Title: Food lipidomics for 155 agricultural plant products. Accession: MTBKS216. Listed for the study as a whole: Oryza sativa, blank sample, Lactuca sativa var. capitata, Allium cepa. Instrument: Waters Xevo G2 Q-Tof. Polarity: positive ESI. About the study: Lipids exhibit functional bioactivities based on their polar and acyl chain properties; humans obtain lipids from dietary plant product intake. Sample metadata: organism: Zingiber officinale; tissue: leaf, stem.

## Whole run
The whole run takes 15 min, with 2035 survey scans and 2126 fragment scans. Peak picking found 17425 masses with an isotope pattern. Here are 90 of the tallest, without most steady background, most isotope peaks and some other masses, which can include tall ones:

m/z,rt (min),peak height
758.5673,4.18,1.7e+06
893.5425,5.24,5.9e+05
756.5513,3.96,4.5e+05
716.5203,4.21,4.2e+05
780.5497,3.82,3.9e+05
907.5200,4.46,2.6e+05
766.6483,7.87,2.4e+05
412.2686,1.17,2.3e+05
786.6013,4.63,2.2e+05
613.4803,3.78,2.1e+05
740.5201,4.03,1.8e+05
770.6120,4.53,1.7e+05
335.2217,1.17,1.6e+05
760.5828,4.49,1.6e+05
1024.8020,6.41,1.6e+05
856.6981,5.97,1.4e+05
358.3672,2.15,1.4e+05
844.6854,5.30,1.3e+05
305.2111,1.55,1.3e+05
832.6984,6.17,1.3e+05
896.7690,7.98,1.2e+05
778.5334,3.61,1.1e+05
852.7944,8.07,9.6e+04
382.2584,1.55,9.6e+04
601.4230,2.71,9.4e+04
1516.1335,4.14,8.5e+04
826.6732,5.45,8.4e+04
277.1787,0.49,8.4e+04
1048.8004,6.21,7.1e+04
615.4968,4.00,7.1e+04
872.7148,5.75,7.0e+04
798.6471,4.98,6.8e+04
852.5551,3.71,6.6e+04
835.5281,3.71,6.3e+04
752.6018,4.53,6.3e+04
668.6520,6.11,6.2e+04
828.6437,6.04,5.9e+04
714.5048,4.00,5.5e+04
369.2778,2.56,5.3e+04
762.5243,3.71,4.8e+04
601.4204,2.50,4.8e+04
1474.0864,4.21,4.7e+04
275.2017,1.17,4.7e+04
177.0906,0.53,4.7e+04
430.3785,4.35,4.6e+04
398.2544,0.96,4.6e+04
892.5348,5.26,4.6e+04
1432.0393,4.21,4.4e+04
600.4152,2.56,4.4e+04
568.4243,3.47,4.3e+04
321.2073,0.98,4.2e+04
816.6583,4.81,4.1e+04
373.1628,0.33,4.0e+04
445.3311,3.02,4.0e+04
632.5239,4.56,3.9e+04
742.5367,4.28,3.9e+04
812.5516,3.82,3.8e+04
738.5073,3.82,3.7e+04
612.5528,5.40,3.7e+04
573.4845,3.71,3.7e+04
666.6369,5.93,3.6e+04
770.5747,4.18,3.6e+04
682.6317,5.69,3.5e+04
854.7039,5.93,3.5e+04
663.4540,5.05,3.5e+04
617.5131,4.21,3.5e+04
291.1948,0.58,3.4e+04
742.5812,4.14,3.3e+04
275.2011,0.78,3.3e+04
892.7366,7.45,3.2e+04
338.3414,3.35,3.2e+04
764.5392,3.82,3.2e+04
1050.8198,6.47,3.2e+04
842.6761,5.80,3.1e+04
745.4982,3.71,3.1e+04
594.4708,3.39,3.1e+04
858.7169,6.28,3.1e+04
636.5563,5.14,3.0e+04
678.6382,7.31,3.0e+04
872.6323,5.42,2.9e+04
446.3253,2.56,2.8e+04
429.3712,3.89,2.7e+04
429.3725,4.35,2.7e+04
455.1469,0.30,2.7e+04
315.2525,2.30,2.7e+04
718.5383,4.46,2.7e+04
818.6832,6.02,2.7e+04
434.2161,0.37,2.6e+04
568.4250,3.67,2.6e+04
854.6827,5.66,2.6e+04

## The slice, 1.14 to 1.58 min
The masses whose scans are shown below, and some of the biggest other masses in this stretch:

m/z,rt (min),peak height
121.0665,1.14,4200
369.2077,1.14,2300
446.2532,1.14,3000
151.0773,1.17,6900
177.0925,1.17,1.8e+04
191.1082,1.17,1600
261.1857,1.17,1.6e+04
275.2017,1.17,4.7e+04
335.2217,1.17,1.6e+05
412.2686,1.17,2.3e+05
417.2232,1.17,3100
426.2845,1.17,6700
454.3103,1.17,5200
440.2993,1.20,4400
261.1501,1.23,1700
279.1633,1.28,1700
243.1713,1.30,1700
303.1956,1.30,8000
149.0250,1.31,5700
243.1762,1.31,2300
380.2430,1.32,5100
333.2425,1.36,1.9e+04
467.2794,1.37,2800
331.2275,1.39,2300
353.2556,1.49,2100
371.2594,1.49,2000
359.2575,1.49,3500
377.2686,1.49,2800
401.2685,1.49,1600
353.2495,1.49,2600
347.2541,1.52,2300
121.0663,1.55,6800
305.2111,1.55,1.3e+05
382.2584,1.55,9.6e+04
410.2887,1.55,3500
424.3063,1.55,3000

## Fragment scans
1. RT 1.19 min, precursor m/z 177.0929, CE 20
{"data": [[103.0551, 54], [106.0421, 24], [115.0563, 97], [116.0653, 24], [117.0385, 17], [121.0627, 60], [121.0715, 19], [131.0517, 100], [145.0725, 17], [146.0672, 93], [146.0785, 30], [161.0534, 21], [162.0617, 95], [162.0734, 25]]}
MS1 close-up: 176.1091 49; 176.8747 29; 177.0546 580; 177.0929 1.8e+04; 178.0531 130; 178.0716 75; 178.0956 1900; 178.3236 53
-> Precursor loses C2H6O to 131.0517. Fragments with one fitting formula: 103.0551 C8H7+.

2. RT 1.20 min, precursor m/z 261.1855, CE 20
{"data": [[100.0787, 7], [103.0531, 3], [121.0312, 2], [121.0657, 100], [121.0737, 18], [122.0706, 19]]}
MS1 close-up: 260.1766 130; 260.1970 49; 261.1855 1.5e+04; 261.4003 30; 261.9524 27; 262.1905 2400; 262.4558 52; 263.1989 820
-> Best ion formula, uncertain: C17H25O2+. This scan alone may not settle the call. (p = 0.83).
Candidates for C17H26O3 [M+H-H2O]+, with the chance of each: Paradol, CCCCCCCC(=O)CCc1ccc(O)c(OC)c1: 18% | none of these: 82%
Assigned peaks: 121.0657 C8H9O+ loss of C9H16O

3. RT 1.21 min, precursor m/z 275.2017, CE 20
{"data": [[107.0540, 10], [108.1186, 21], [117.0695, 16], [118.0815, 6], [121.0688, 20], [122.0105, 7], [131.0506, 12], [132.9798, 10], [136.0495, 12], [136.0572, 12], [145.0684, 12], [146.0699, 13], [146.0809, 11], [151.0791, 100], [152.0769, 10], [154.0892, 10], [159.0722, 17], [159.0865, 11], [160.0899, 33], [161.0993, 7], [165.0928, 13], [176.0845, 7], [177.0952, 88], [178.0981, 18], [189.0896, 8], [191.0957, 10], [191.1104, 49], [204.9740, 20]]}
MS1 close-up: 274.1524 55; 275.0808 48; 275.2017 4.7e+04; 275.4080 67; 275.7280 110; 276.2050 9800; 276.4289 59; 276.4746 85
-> Best ion formula, uncertain: C18H27O2+. This scan alone may not settle the call. Much of the strong signal is not assigned to this ion.

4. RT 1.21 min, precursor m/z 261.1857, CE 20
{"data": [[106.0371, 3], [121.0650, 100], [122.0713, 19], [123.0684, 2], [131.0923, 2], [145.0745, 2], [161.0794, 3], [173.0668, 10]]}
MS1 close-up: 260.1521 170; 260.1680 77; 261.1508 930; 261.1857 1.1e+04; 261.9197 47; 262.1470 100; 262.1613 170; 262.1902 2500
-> Best ion formula, uncertain: C17H25O2+. This scan alone may not settle the call. (p = 0.83).
Candidates for C17H26O3 [M+H-H2O]+, with the chance of each: Paradol, CCCCCCCC(=O)CCc1ccc(O)c(OC)c1: 18% | none of these: 82%
Assigned peaks: 121.0650 C8H9O+ loss of C9H16O

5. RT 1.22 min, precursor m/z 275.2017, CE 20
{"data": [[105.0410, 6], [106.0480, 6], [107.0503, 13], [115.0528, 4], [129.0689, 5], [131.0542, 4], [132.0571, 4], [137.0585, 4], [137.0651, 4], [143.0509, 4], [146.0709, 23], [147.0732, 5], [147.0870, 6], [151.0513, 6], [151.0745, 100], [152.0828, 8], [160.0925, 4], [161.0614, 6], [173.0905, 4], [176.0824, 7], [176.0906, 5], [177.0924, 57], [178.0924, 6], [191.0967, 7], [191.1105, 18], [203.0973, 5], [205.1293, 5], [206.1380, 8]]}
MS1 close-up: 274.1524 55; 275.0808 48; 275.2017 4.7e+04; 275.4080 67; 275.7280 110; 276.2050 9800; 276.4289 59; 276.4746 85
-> Best ion formula, uncertain: C18H27O2+. This scan alone may not settle the call.

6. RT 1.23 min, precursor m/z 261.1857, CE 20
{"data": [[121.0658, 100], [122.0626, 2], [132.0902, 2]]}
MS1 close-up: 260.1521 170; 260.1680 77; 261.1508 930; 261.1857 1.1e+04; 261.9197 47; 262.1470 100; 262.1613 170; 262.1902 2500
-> Best ion formula, uncertain: C17H25O2+. This scan alone may not settle the call. (p = 0.82).
Candidates for C17H26O3 [M+H-H2O]+, with the chance of each: Paradol, CCCCCCCC(=O)CCc1ccc(O)c(OC)c1: 18% | none of these: 82%
Assigned peaks: 121.0658 C8H9O+ loss of C9H16O

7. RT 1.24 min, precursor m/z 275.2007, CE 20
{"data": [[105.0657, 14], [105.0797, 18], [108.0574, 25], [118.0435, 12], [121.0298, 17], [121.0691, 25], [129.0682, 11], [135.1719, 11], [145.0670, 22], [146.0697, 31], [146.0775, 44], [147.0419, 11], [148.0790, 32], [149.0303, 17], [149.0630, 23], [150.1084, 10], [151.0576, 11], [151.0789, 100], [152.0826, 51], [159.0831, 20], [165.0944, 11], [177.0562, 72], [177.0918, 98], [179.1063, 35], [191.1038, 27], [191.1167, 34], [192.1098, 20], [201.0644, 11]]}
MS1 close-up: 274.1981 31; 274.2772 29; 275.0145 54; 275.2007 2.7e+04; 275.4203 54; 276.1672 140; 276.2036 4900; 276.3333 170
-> Best ion formula, uncertain: C18H27O2+. Much of the strong signal is not assigned to this ion.

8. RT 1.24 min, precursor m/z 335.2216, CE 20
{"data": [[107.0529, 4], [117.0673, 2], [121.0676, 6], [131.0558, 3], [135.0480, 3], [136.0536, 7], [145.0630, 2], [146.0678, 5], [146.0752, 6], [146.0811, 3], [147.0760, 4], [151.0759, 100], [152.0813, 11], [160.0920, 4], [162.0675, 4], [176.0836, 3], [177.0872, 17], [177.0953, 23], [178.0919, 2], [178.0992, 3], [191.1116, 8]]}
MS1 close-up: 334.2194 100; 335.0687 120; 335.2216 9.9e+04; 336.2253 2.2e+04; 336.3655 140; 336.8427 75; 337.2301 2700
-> Candidate ion formulas, none certain: C20H31O4+, score 0.16.

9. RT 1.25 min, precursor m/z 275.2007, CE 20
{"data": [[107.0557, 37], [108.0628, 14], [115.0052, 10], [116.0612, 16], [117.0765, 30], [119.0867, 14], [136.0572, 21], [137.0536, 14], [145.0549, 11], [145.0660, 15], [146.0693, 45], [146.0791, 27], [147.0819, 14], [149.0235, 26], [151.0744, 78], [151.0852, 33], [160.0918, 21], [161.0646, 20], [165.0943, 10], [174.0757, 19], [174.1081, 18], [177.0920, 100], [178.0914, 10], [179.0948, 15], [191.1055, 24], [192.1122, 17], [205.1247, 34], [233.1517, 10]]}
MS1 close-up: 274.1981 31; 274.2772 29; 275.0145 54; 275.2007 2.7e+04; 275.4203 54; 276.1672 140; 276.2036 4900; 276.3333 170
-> Best ion formula, uncertain: C18H27O2+. Much of the strong signal is not assigned to this ion.

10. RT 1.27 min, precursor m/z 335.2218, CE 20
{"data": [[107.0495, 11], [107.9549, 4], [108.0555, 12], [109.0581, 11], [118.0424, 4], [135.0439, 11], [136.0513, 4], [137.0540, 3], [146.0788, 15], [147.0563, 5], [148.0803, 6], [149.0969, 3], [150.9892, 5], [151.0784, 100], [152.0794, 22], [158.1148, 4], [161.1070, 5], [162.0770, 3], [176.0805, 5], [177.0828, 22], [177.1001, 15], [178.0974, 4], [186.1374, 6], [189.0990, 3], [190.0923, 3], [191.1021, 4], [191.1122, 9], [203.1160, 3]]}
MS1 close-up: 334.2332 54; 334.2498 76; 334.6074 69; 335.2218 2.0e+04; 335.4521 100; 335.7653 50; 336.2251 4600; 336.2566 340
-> Best ion formula, uncertain: C20H31O4+. Much of the strong signal is not assigned to this ion.

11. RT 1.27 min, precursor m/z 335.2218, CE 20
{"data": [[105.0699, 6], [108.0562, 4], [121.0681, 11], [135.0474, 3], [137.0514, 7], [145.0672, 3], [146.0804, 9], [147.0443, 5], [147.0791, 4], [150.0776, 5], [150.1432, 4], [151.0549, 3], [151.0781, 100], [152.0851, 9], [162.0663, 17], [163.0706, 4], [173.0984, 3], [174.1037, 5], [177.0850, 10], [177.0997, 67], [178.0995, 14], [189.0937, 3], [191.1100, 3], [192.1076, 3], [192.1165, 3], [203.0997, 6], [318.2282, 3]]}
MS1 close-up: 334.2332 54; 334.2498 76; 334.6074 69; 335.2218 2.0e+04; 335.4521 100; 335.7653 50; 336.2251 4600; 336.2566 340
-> Best ion formula, uncertain: C20H31O4+. Much of the strong signal is not assigned to this ion.

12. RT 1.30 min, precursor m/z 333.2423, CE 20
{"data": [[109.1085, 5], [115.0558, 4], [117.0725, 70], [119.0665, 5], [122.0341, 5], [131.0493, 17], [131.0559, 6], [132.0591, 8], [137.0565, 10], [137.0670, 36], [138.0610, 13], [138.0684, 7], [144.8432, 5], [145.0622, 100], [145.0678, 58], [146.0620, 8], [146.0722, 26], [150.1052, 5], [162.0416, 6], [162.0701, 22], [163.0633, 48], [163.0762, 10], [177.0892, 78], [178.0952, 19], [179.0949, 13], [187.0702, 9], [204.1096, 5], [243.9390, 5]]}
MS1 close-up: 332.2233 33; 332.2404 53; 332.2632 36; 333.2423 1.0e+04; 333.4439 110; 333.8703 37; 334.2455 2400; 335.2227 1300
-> The ion is C21H33O3+. This scan alone may not settle the call. Much of the strong signal is not assigned to this ion.

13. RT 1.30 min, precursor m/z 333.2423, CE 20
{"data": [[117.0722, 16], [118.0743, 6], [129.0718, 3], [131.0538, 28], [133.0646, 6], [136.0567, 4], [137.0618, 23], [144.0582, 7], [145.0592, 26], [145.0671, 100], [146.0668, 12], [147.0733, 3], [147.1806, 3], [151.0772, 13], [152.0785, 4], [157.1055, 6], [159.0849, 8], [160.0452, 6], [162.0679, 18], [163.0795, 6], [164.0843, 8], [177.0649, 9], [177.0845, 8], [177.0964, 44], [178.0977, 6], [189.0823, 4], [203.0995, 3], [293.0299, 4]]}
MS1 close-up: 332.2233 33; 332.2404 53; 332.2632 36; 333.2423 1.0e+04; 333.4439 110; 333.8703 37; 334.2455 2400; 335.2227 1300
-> The ion is C21H33O3+. Much of the strong signal is not assigned to this ion.

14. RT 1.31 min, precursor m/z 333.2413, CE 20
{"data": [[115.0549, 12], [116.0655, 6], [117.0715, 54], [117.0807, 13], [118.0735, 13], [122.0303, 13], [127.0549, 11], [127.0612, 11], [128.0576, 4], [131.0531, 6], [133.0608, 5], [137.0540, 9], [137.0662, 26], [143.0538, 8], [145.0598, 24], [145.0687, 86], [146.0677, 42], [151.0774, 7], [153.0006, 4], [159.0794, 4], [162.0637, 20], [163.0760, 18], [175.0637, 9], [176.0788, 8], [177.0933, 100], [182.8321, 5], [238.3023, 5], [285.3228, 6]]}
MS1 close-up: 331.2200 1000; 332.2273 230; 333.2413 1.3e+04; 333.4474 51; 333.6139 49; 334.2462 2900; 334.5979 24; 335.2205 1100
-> The ion is C21H33O3+. Much of the strong signal is not assigned to this ion.

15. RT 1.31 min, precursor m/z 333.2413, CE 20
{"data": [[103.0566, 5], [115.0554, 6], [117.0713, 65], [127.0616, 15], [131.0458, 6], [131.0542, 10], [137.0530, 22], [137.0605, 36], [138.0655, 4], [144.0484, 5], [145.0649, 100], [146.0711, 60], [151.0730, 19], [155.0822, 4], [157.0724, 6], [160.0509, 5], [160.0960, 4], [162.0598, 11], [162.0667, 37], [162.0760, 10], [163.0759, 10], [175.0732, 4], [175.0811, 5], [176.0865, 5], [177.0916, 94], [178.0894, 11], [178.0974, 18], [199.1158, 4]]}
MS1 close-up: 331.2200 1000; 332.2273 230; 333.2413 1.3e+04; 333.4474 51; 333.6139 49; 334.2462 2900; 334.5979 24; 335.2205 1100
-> [M+H-H2O]+ of C21H34O4; a weak lead is 10-Gingerol, CCCCCCCCCC(O)CC(=O)CCc1ccc(O)c(OC)c1 or something close to it. This scan alone may not settle the call. (p = 0.70).
Candidates for C21H34O4 [M+H-H2O]+, with the chance of each: 10-Gingerol, CCCCCCCCCC(O)CC(=O)CCc1ccc(O)c(OC)c1: 48% | none of these: 52%
Assigned peaks: 177.0916 C11H13O2+ loss of C10H20O | 163.0759 C10H11O2+ loss of C11H22O | 162.0667 C10H10O2+• | 145.0649 C10H9O+ loss of C11H24O2 | 137.0605 C8H9O2+ loss of C13H24O

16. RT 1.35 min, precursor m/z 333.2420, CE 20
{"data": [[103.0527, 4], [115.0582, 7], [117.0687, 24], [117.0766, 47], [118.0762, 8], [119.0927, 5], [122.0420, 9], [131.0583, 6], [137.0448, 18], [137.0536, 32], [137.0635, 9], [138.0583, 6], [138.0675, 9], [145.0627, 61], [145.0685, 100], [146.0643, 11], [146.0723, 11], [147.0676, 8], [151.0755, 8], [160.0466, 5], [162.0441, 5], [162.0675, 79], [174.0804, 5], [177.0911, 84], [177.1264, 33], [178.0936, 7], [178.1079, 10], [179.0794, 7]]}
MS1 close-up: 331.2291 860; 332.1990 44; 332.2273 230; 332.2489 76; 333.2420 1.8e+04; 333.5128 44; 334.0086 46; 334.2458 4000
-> The ion is C21H33O3+. Much of the strong signal is not assigned to this ion.

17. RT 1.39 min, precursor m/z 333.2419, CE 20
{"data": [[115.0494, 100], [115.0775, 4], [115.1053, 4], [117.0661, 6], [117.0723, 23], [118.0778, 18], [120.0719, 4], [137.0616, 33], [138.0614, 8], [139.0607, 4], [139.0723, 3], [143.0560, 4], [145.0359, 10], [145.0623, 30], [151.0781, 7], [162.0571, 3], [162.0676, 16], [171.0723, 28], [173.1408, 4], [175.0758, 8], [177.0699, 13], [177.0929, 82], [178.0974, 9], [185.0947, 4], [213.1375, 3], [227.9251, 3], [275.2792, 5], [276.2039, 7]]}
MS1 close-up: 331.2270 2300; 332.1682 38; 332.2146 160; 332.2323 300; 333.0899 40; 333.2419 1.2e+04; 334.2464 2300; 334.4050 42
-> The ion is C21H33O3+. Much of the strong signal is not assigned to this ion.

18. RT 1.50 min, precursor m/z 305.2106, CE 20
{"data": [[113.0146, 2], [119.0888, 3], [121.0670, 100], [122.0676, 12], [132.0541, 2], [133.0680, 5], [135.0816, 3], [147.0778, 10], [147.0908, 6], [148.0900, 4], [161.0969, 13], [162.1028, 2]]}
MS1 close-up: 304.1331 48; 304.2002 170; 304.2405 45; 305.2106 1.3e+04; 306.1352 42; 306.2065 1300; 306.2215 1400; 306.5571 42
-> Best ion formula, uncertain: C19H29O3+. This ion alone may not settle the call. Much of the strong signal is not assigned to this ion.

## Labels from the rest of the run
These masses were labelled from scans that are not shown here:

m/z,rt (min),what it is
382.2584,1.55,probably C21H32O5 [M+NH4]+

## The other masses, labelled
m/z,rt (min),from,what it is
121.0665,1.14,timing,probably an in-source fragment of the molecule that gives 261.1857 (tentatively C17H25O2+)
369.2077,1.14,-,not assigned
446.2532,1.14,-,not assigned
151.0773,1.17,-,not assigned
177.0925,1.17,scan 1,not assigned
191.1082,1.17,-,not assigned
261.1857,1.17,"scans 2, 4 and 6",tentatively C17H25O2+
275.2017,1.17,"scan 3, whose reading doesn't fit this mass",not assigned
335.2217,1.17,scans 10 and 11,tentatively C20H31O4+ (the spectrum may be mixed)
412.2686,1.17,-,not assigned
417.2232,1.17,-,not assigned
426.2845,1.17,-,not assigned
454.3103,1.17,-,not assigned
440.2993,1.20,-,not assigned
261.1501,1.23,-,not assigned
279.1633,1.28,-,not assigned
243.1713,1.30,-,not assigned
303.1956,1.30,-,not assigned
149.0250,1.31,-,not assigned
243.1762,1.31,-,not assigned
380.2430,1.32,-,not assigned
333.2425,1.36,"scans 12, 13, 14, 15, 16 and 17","tentatively 10-Gingerol or an isomer, C21H34O4 [M+H-H2O]+"
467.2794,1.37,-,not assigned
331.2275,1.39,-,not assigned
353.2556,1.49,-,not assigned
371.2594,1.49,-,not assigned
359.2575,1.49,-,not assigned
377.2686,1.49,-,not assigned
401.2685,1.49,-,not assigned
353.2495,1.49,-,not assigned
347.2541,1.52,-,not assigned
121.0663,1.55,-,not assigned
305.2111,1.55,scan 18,tentatively C19H29O3+ (the spectrum may be mixed)
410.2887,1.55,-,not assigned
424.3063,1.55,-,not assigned